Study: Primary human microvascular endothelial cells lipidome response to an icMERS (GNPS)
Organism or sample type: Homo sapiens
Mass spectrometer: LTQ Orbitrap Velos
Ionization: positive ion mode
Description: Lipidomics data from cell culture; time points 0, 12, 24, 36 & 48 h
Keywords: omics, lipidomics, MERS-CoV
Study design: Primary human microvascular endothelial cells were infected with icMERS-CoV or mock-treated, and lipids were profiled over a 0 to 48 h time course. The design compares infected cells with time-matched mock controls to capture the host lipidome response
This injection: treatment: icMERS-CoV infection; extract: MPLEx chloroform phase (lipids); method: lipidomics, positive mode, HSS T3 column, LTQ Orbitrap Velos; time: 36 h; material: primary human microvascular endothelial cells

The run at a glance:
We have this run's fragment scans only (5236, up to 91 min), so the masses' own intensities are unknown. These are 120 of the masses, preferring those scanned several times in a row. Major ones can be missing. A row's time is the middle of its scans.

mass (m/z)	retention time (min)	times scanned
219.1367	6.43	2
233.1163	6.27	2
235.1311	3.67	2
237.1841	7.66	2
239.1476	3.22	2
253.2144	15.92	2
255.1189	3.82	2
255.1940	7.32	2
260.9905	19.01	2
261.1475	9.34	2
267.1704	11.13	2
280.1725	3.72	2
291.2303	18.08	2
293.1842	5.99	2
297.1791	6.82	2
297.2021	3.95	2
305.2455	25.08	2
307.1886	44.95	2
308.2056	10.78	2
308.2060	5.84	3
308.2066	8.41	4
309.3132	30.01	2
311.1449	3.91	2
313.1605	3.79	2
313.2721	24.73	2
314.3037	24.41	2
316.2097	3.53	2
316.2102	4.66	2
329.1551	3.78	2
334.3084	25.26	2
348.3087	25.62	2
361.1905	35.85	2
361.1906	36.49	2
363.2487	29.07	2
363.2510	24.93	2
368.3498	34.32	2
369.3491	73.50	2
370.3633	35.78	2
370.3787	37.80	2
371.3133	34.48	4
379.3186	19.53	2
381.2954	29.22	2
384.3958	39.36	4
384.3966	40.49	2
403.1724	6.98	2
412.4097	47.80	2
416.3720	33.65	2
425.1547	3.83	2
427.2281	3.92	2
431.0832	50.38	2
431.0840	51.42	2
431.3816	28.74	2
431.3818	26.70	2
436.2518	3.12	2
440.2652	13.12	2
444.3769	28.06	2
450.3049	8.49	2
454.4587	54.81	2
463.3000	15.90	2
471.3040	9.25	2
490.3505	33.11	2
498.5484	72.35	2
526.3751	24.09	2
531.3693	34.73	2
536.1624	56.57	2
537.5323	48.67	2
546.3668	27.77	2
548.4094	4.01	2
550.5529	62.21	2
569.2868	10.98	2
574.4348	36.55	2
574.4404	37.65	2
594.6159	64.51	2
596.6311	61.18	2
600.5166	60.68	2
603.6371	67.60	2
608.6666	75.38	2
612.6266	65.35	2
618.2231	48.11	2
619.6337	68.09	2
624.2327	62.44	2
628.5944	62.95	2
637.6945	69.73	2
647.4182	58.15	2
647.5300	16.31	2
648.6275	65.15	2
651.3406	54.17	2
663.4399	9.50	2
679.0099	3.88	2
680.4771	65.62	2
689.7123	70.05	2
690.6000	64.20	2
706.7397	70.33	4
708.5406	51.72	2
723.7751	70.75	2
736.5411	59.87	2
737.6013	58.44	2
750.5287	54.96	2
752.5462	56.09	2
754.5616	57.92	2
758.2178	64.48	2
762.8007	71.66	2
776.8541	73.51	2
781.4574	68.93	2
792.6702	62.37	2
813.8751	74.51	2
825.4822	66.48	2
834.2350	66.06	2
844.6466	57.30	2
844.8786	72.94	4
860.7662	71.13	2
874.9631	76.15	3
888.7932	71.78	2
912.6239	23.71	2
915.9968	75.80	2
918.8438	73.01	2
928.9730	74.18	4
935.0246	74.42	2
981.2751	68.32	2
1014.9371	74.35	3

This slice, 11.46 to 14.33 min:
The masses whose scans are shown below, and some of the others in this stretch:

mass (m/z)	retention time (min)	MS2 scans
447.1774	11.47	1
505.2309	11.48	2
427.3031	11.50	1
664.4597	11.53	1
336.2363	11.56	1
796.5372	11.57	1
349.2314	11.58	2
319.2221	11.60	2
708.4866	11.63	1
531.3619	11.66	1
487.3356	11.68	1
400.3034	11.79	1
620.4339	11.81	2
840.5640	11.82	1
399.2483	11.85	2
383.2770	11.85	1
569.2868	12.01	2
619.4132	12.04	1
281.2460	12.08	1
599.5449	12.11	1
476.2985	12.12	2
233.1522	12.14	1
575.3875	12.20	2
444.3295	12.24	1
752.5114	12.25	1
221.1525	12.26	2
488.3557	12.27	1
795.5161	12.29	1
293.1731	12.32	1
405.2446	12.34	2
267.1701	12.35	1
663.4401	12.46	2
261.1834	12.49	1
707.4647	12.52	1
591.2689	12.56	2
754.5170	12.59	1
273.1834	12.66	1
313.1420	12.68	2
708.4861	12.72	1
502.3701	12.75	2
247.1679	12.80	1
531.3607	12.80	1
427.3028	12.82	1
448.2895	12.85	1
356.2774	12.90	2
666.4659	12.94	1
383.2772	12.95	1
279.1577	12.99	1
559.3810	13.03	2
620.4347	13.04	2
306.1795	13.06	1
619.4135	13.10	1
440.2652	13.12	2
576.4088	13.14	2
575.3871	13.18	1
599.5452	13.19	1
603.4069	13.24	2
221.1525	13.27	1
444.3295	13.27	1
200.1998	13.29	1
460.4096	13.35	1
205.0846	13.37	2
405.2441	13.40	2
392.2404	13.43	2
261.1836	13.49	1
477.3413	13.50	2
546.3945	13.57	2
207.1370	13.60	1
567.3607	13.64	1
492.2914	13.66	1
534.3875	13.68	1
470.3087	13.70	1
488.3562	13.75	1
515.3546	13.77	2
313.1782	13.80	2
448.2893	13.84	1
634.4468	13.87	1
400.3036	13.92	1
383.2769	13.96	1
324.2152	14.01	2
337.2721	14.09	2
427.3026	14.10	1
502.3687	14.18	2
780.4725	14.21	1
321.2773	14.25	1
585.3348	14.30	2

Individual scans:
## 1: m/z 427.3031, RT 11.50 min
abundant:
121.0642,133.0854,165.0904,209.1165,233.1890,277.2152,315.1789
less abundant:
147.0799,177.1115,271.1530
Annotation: [M+H]+ of C24H42O6; best candidate, uncertain: CC(C)(C)CC(C)(C)c1ccc(OCCOCCOCCOCCOCCO)cc1. Likely class: Benzene and substituted derivatives.
Candidates for C24H42O6 [M+H]+, with the chance of each:
CC(C)(C)CC(C)(C)c1ccc(OCCOCCOCCOCCOCCO)cc1 (69%)
CCCCCC(C)(C)c1ccc(OCCOCCOCCOCCOCCO)cc1 (4%)
something else (27%)
Annotated peaks:
121.0642 = C8H9O+
147.0799 = C10H11O+
165.0904 = C10H13O2+
209.1165 = C12H17O3+
233.1890 = C16H25O+
271.1530 = C14H23O5+
277.2152 = C18H29O2+
315.1789 = C16H27O6+

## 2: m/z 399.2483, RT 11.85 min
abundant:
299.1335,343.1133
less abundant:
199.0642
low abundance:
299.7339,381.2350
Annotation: The ion is C18H40O7P+. This scan alone may not settle the call. Much of the strong signal is not assigned to this ion.

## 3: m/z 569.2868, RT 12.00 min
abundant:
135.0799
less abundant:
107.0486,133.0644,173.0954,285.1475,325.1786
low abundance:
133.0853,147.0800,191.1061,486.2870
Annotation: [M+H]+ of C36H40O6; a weak lead is CC(C)(c1ccc(O)cc1)c1ccc(OCC(O)COc2ccc(C(C)(C)c3ccc(OCC4CO4)cc3)cc2)cc1 or something close to it.
Annotated peaks:
107.0486 = C7H7O+
133.0644 = C9H9O+
135.0799 = C9H11O+
173.0954 = C12H13O+
285.1475 = C18H21O3+
325.1786 = C21H25O3+

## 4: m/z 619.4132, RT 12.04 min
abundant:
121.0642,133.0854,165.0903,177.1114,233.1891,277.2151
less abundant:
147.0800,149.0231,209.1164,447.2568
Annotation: Candidate ion formulas, none certain: C31H59N2O10+ 0.13.

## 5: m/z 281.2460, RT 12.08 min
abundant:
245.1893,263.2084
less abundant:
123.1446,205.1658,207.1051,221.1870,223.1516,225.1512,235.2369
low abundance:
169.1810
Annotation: Ion formula probably C18H33O2+. This scan alone may not settle the call. Much of the strong signal is not assigned to this ion.

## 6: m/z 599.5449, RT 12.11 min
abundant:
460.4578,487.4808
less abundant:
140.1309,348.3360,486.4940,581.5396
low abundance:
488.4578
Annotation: The ion is C35H67N8+. This scan alone may not settle the call.

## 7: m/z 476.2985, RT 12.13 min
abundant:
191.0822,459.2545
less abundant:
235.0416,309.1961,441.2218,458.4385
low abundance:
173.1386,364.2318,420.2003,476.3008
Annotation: The ion is C27H42NO6+. This scan alone may not settle the call. Much of the strong signal is not assigned to this ion.

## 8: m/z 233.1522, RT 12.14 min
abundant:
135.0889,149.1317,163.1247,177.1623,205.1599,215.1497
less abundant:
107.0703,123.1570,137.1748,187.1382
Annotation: Ion C15H21O2+, likely [M+H]+ of C15H20O2; structure open. Much of the strong signal is not assigned to this ion.

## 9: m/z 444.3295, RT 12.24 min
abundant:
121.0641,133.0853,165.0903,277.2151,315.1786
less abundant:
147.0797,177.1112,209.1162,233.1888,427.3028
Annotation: Likely CC(C)(C)CC(C)(C)c1ccc(OCCOCCOCCOCCOCCO)cc1 (C24H42O6, [M+NH4]+). Likely class: Benzene and substituted derivatives.
Candidates for C24H42O6 [M+NH4]+, with the chance of each:
CC(C)(C)CC(C)(C)c1ccc(OCCOCCOCCOCCOCCO)cc1 (71%)
CCCCCC(C)(C)c1ccc(OCCOCCOCCOCCOCCO)cc1 (4%)
something else (25%)
Annotated peaks:
121.0641 = C8H9O+
147.0797 = C10H11O+
165.0903 = C10H13O2+
209.1162 = C12H17O3+
233.1888 = C16H25O+
315.1786 = C16H27O6+
427.3028 = C24H43O6+ (loss of NH3)

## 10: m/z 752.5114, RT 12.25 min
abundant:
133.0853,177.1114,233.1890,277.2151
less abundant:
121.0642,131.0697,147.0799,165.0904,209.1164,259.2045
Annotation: [M+NH4]+ of C38H70O13; a weak lead is CC(C)(C)CC(C)(C)c1ccc(OCCOCCOCCOCCOCCOCCOCCOCCOCCOCCOCCOCCO)cc1 or something close to it.
Candidates for C38H70O13 [M+NH4]+, with the chance of each:
CC(C)(C)CC(C)(C)c1ccc(OCCOCCOCCOCCOCCOCCOCCOCCOCCOCCOCCOCCO)cc1 (25%)
CCCCCCCCc1ccc(OCCOCCOCCOCCOCCOCCOCCOCCOCCOCCOCCOCCO)cc1 (17%)
something else (58%)
Annotated peaks:
121.0642 = C8H9O+
131.0697 = C6H11O3+
133.0853 = C6H13O3+
147.0799 = C10H11O+
165.0904 = C10H13O2+
177.1114 = C8H17O4+
209.1164 = C12H17O3+
233.1890 = C16H25O+
259.2045 = C18H27O+
277.2151 = C18H29O2+

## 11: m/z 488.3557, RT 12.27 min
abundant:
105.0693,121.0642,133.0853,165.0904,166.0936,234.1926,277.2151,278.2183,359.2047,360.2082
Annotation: [M+NH4]+ of C26H46O7; best candidate, uncertain: CC(C)(C)CC(C)(C)c1ccc(OCCOCCOCCOCCOCCOCCO)cc1. Likely class: Benzene and substituted derivatives.
Candidates for C26H46O7 [M+NH4]+, with the chance of each:
CC(C)(C)CC(C)(C)c1ccc(OCCOCCOCCOCCOCCOCCO)cc1 (64%)
something else (36%)
Annotated peaks:
105.0693 = C8H9+
121.0642 = C8H9O+
165.0904 = C10H13O2+
359.2047 = C18H31O7+

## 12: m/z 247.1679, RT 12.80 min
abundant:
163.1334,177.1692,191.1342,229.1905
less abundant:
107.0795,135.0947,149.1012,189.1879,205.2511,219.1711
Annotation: The ion is C16H23O2+. This scan alone may not settle the call. Much of the strong signal is not assigned to this ion.

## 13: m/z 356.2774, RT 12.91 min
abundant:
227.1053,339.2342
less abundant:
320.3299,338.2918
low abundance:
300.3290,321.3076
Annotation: The ion is C20H38NO4+. This scan alone may not settle the call. Much of the strong signal is not assigned to this ion.

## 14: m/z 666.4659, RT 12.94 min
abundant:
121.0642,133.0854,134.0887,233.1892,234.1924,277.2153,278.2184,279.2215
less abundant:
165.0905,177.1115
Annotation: Low-mass fragments fit 133.0854 C6H13O3+. Possible markers: 133.0854 (polyethylene glycol unit).

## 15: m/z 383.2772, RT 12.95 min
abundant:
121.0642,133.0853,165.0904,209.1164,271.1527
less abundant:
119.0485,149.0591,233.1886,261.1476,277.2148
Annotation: Likely Triton X-45(n=4), CC(C)(C)CC(C)(C)c1ccc(OCCOCCOCCOCCO)cc1 (C22H38O5, [M+H]+). Likely class: Benzene and substituted derivatives.
Candidates for C22H38O5 [M+H]+, with the chance of each:
Triton X-45(n=4), CC(C)(C)CC(C)(C)c1ccc(OCCOCCOCCOCCO)cc1 (75%)
something else (25%)
Annotated peaks:
119.0485 = C8H7O+
121.0642 = C8H9O+
149.0591 = C9H9O2+
165.0904 = C10H13O2+
209.1164 = C12H17O3+
233.1886 = C16H25O+
271.1527 = C14H23O5+
277.2148 = C18H29O2+

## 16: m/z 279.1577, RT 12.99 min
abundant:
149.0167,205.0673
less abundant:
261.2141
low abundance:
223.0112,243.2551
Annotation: The ion is C16H23O4+. This scan alone may not settle the call. Much of the strong signal is not assigned to this ion.

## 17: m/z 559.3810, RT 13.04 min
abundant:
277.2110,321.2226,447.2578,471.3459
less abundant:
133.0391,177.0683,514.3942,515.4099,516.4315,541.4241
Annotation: The ion is C30H55O9+. This scan alone may not settle the call. Much of the strong signal is not assigned to this ion.

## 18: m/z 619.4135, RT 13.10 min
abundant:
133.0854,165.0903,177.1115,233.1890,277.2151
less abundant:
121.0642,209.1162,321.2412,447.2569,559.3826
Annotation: Candidate ion formulas, none certain: C31H59N2O10+ 0.15.

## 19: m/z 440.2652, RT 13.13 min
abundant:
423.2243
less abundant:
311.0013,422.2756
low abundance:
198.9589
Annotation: The ion is C20H42NO7S+. This scan alone may not settle the call.

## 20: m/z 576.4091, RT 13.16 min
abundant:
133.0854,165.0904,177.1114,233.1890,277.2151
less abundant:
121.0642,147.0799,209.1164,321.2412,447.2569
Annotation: [M+NH4]+ of C30H54O9; best candidate, uncertain: Anapoe-X-114, CC(C)(C)CC(C)(C)c1ccc(OCCOCCOCCOCCOCCOCCOCCOCCO)cc1. Likely class: Benzene and substituted derivatives.
Candidates for C30H54O9 [M+NH4]+, with the chance of each:
Anapoe-X-114, CC(C)(C)CC(C)(C)c1ccc(OCCOCCOCCOCCOCCOCCOCCOCCO)cc1 (61%)
something else (39%)
Annotated peaks:
121.0642 = C8H9O+
133.0854 = C6H13O3+
147.0799 = C10H11O+
165.0904 = C10H13O2+
177.1114 = C8H17O4+
209.1164 = C12H17O3+
233.1890 = C16H25O+
277.2151 = C18H29O2+
447.2569 = C22H39O9+

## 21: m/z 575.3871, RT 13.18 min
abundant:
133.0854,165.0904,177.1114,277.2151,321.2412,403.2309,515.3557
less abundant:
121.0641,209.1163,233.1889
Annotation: Candidate ion formulas, none certain: C29H55N2O9+ 0.23.

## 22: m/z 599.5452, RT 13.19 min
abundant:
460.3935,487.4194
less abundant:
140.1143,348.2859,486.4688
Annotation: Ion C35H67N8+, likely [M+H]+ of C35H66N8; structure open. This scan alone may not settle the call.
Candidates for C35H66N8 [M+H]+, with the chance of each:
CC(C)(C)CC(C)(C)Nc1nc2nc(n1)N(C1CC(C)(C)NC(C)(C)C1)CCCCCCN2C1CC(C)(C)NC(C)(C)C1 (20%)
Cc1nc(NC2CCCCC2)nc(N(CCCCCCN(C)C2CC(C)(C)NC(C)(C)C2)C2CC(C)(C)NC(C)(C)C2)n1 (5%)
something else (75%)
Annotated peaks:
348.2859 = C18H34N7+
487.4194 = C27H51N8+

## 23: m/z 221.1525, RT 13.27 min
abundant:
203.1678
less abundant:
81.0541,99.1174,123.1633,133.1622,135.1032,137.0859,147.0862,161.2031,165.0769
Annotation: Ion formula probably C14H21O2+. This scan alone may not settle the call. Much of the strong signal is not assigned to this ion.

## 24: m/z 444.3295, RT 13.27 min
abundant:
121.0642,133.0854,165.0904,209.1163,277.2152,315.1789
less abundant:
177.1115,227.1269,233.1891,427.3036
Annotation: Likely CC(C)(C)CC(C)(C)c1ccc(OCCOCCOCCOCCOCCO)cc1 (C24H42O6, [M+NH4]+). Likely class: Benzene and substituted derivatives.
Candidates for C24H42O6 [M+NH4]+, with the chance of each:
CC(C)(C)CC(C)(C)c1ccc(OCCOCCOCCOCCOCCO)cc1 (71%)
CCCCCC(C)(C)c1ccc(OCCOCCOCCOCCOCCO)cc1 (4%)
something else (25%)
Annotated peaks:
121.0642 = C8H9O+
165.0904 = C10H13O2+
209.1163 = C12H17O3+
227.1269 = C12H19O4+
233.1891 = C16H25O+
315.1789 = C16H27O6+
427.3036 = C24H43O6+ (loss of NH3)

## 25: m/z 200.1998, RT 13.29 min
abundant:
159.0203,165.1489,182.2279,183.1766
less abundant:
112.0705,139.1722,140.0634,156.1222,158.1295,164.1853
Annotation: Ion formula probably C12H26NO+.

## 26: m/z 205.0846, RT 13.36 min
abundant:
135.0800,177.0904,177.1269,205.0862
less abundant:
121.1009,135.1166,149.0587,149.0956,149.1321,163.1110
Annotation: Ion formula probably C12H13O3+.

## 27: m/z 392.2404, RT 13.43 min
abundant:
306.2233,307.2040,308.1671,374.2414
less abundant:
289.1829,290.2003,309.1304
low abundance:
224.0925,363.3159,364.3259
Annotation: Ion formula probably C22H34NO5+. This scan alone may not settle the call.

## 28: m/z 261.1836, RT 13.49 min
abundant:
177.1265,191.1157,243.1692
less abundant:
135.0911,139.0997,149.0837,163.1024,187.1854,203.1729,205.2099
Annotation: The ion is C17H25O2+. This scan alone may not settle the call.

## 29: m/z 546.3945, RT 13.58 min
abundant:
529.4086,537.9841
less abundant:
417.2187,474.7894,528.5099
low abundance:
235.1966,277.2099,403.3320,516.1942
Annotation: The ion is C29H56NO8+. This scan alone may not settle the call. Much of the strong signal is not assigned to this ion.

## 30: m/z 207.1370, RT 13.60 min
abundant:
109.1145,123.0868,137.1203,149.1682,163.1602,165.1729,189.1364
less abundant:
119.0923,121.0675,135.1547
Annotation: Ion formula probably C13H19O2+. This scan alone may not settle the call. Much of the strong signal is not assigned to this ion.

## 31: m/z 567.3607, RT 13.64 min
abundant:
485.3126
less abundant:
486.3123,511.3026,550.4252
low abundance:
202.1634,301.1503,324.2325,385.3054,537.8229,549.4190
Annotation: Ion formula probably C30H51N2O8+. This scan alone may not settle the call.
Annotated peaks:
485.3126 = C29H43NO5+•

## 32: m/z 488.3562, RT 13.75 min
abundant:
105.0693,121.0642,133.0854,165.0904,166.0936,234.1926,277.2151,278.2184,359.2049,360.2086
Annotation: [M+NH4]+ of C26H46O7; best candidate, uncertain: CC(C)(C)CC(C)(C)c1ccc(OCCOCCOCCOCCOCCOCCO)cc1. Likely class: Benzene and substituted derivatives.
Candidates for C26H46O7 [M+NH4]+, with the chance of each:
CC(C)(C)CC(C)(C)c1ccc(OCCOCCOCCOCCOCCOCCO)cc1 (64%)
something else (36%)
Annotated peaks:
105.0693 = C8H9+
121.0642 = C8H9O+
165.0904 = C10H13O2+
359.2049 = C18H31O7+

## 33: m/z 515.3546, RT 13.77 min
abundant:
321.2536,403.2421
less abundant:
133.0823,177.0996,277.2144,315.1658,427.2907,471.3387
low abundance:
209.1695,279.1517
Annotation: The ion is C28H51O8+. This scan alone may not settle the call. Much of the strong signal is not assigned to this ion.

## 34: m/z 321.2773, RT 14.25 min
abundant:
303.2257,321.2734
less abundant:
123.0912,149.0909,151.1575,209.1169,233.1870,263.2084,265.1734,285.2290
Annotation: The ion is C21H37O2+. This scan alone may not settle the call. Much of the strong signal is not assigned to this ion.

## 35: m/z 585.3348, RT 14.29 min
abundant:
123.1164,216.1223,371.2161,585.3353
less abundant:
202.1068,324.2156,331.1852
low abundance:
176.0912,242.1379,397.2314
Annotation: Low-mass fragments fit 123.1164 C9H15+. Candidate ion formulas, none certain: C29H49N2O10+ 0.25.

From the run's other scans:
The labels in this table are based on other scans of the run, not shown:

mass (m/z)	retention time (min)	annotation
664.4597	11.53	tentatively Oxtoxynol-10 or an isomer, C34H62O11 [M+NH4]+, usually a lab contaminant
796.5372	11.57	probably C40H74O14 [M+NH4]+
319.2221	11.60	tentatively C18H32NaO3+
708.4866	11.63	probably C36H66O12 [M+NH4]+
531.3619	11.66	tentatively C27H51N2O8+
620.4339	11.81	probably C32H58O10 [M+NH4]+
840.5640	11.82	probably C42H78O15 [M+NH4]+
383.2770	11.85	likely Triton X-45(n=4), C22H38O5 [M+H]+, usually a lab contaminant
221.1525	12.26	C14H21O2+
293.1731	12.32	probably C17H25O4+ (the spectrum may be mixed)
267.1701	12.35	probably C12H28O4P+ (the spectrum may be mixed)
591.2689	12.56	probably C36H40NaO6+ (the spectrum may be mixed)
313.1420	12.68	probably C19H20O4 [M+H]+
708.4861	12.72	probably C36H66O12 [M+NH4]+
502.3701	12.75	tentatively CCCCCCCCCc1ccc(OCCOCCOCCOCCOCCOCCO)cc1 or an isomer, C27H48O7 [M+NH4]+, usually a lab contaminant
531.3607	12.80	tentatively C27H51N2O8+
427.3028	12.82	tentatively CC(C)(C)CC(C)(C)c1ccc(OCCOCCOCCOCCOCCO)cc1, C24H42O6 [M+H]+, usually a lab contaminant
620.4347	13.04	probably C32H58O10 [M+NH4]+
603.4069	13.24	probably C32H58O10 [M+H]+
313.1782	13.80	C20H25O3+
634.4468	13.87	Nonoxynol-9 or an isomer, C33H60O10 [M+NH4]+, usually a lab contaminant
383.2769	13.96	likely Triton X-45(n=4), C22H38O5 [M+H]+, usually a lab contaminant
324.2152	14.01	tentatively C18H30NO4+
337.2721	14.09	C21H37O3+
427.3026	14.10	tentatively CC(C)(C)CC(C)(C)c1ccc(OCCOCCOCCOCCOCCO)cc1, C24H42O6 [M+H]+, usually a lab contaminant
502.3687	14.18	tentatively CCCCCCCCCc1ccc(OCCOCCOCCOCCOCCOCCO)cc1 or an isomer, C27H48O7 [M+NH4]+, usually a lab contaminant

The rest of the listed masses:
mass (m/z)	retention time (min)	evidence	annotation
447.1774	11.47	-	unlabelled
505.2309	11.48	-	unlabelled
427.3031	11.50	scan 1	tentatively CC(C)(C)CC(C)(C)c1ccc(OCCOCCOCCOCCOCCO)cc1, C24H42O6 [M+H]+, usually a lab contaminant
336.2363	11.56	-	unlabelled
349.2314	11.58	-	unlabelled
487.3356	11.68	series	probably a PEG-type polymer or detergent, one of a series with steps of C2H4O
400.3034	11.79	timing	probably [M+NH4]+ of the molecule that gives 383.2770 (likely Triton X-45(n=4)), usually a lab contaminant
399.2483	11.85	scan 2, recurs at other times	probably C18H40O7P+ (the spectrum may be mixed) (perhaps background, or a peak's tail)
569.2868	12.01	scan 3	tentatively CC(C)(c1ccc(O)cc1)c1ccc(OCC(O)COc2ccc(C(C)(C)c3ccc(OCC4CO4)cc3)cc2)cc1 or an isomer, C36H40O6 [M+H]+, usually a lab contaminant
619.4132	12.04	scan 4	unlabelled
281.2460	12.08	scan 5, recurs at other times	tentatively C18H33O2+ (the spectrum may be mixed) (perhaps background, or a peak's tail)
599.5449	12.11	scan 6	probably C35H67N8+
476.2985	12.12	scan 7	probably C27H42NO6+ (the spectrum may be mixed)
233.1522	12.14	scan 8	probably C15H20O2 [M+H]+ (the spectrum may be mixed)
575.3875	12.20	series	probably a PEG-type polymer or detergent, one of a series with steps of C2H4O
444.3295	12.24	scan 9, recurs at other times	likely CC(C)(C)CC(C)(C)c1ccc(OCCOCCOCCOCCOCCO)cc1, C24H42O6 [M+NH4]+, usually a lab contaminant (perhaps background, or a peak's tail)
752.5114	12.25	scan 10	tentatively CC(C)(C)CC(C)(C)c1ccc(OCCOCCOCCOCCOCCOCCOCCOCCOCCOCCOCCOCCO)cc1 or an isomer, C38H70O13 [M+NH4]+, usually a lab contaminant
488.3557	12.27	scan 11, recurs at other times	tentatively CC(C)(C)CC(C)(C)c1ccc(OCCOCCOCCOCCOCCOCCO)cc1, C26H46O7 [M+NH4]+, usually a lab contaminant (perhaps background, or a peak's tail)
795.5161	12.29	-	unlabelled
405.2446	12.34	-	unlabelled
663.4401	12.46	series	probably a PEG-type polymer or detergent, one of a series with steps of C2H4O
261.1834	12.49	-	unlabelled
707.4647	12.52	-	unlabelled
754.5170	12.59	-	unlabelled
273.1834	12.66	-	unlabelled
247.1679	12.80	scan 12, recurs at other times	probably C16H23O2+ (the spectrum may be mixed) (perhaps background, or a peak's tail)
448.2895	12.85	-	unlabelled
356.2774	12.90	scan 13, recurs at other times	probably C20H38NO4+ (the spectrum may be mixed) (perhaps background, or a peak's tail)
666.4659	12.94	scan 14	unlabelled
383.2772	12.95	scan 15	likely Triton X-45(n=4), C22H38O5 [M+H]+, usually a lab contaminant
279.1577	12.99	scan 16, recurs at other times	probably C16H23O4+ (the spectrum may be mixed) (perhaps background, or a peak's tail)
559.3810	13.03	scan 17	probably C30H55O9+ (the spectrum may be mixed)
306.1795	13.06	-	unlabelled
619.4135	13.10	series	probably a PEG-type polymer or detergent, one of a series with steps of C2H4O
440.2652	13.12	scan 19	probably C20H42NO7S+
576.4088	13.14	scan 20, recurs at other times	tentatively Anapoe-X-114, C30H54O9 [M+NH4]+, usually a lab contaminant (perhaps background, or a peak's tail)
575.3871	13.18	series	probably a PEG-type polymer or detergent, one of a series with steps of C2H4O
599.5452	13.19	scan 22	probably C35H66N8 [M+H]+
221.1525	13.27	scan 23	tentatively C14H21O2+ (the spectrum may be mixed)
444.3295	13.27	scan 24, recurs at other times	likely CC(C)(C)CC(C)(C)c1ccc(OCCOCCOCCOCCOCCO)cc1, C24H42O6 [M+NH4]+, usually a lab contaminant (perhaps background, or a peak's tail)
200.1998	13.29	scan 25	tentatively C12H26NO+
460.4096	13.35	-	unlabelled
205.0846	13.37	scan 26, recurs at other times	tentatively C12H13O3+ (perhaps background, or a peak's tail)
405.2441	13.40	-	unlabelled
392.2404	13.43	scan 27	tentatively C22H34NO5+
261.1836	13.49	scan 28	probably C17H25O2+
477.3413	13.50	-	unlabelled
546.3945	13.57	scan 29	probably C29H56NO8+ (the spectrum may be mixed), in a PEG-type series, so probably a contaminant
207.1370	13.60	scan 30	tentatively C13H19O2+ (the spectrum may be mixed)
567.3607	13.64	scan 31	tentatively C30H51N2O8+
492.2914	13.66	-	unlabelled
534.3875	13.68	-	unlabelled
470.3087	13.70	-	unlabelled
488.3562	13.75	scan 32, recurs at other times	tentatively CC(C)(C)CC(C)(C)c1ccc(OCCOCCOCCOCCOCCOCCO)cc1, C26H46O7 [M+NH4]+, usually a lab contaminant (perhaps background, or a peak's tail)
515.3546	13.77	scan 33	probably C28H51O8+ (the spectrum may be mixed)
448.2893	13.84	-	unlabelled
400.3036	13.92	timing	probably [M+NH4]+ of the molecule that gives 383.2769 (likely Triton X-45(n=4)), usually a lab contaminant
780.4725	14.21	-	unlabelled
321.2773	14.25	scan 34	probably C21H37O2+ (the spectrum may be mixed)
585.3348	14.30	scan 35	unlabelled

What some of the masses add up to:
- At 11.85 min, 2 masses probably come from one molecule, likely Triton X-45(n=4) (C22H38O5), usually a lab contaminant: 383.2770 [M+H]+ and 400.3034 [M+NH4]+.
- At 13.96 min, 2 masses probably come from one molecule, likely Triton X-45(n=4) (C22H38O5), usually a lab contaminant: 383.2769 [M+H]+ and 400.3036 [M+NH4]+.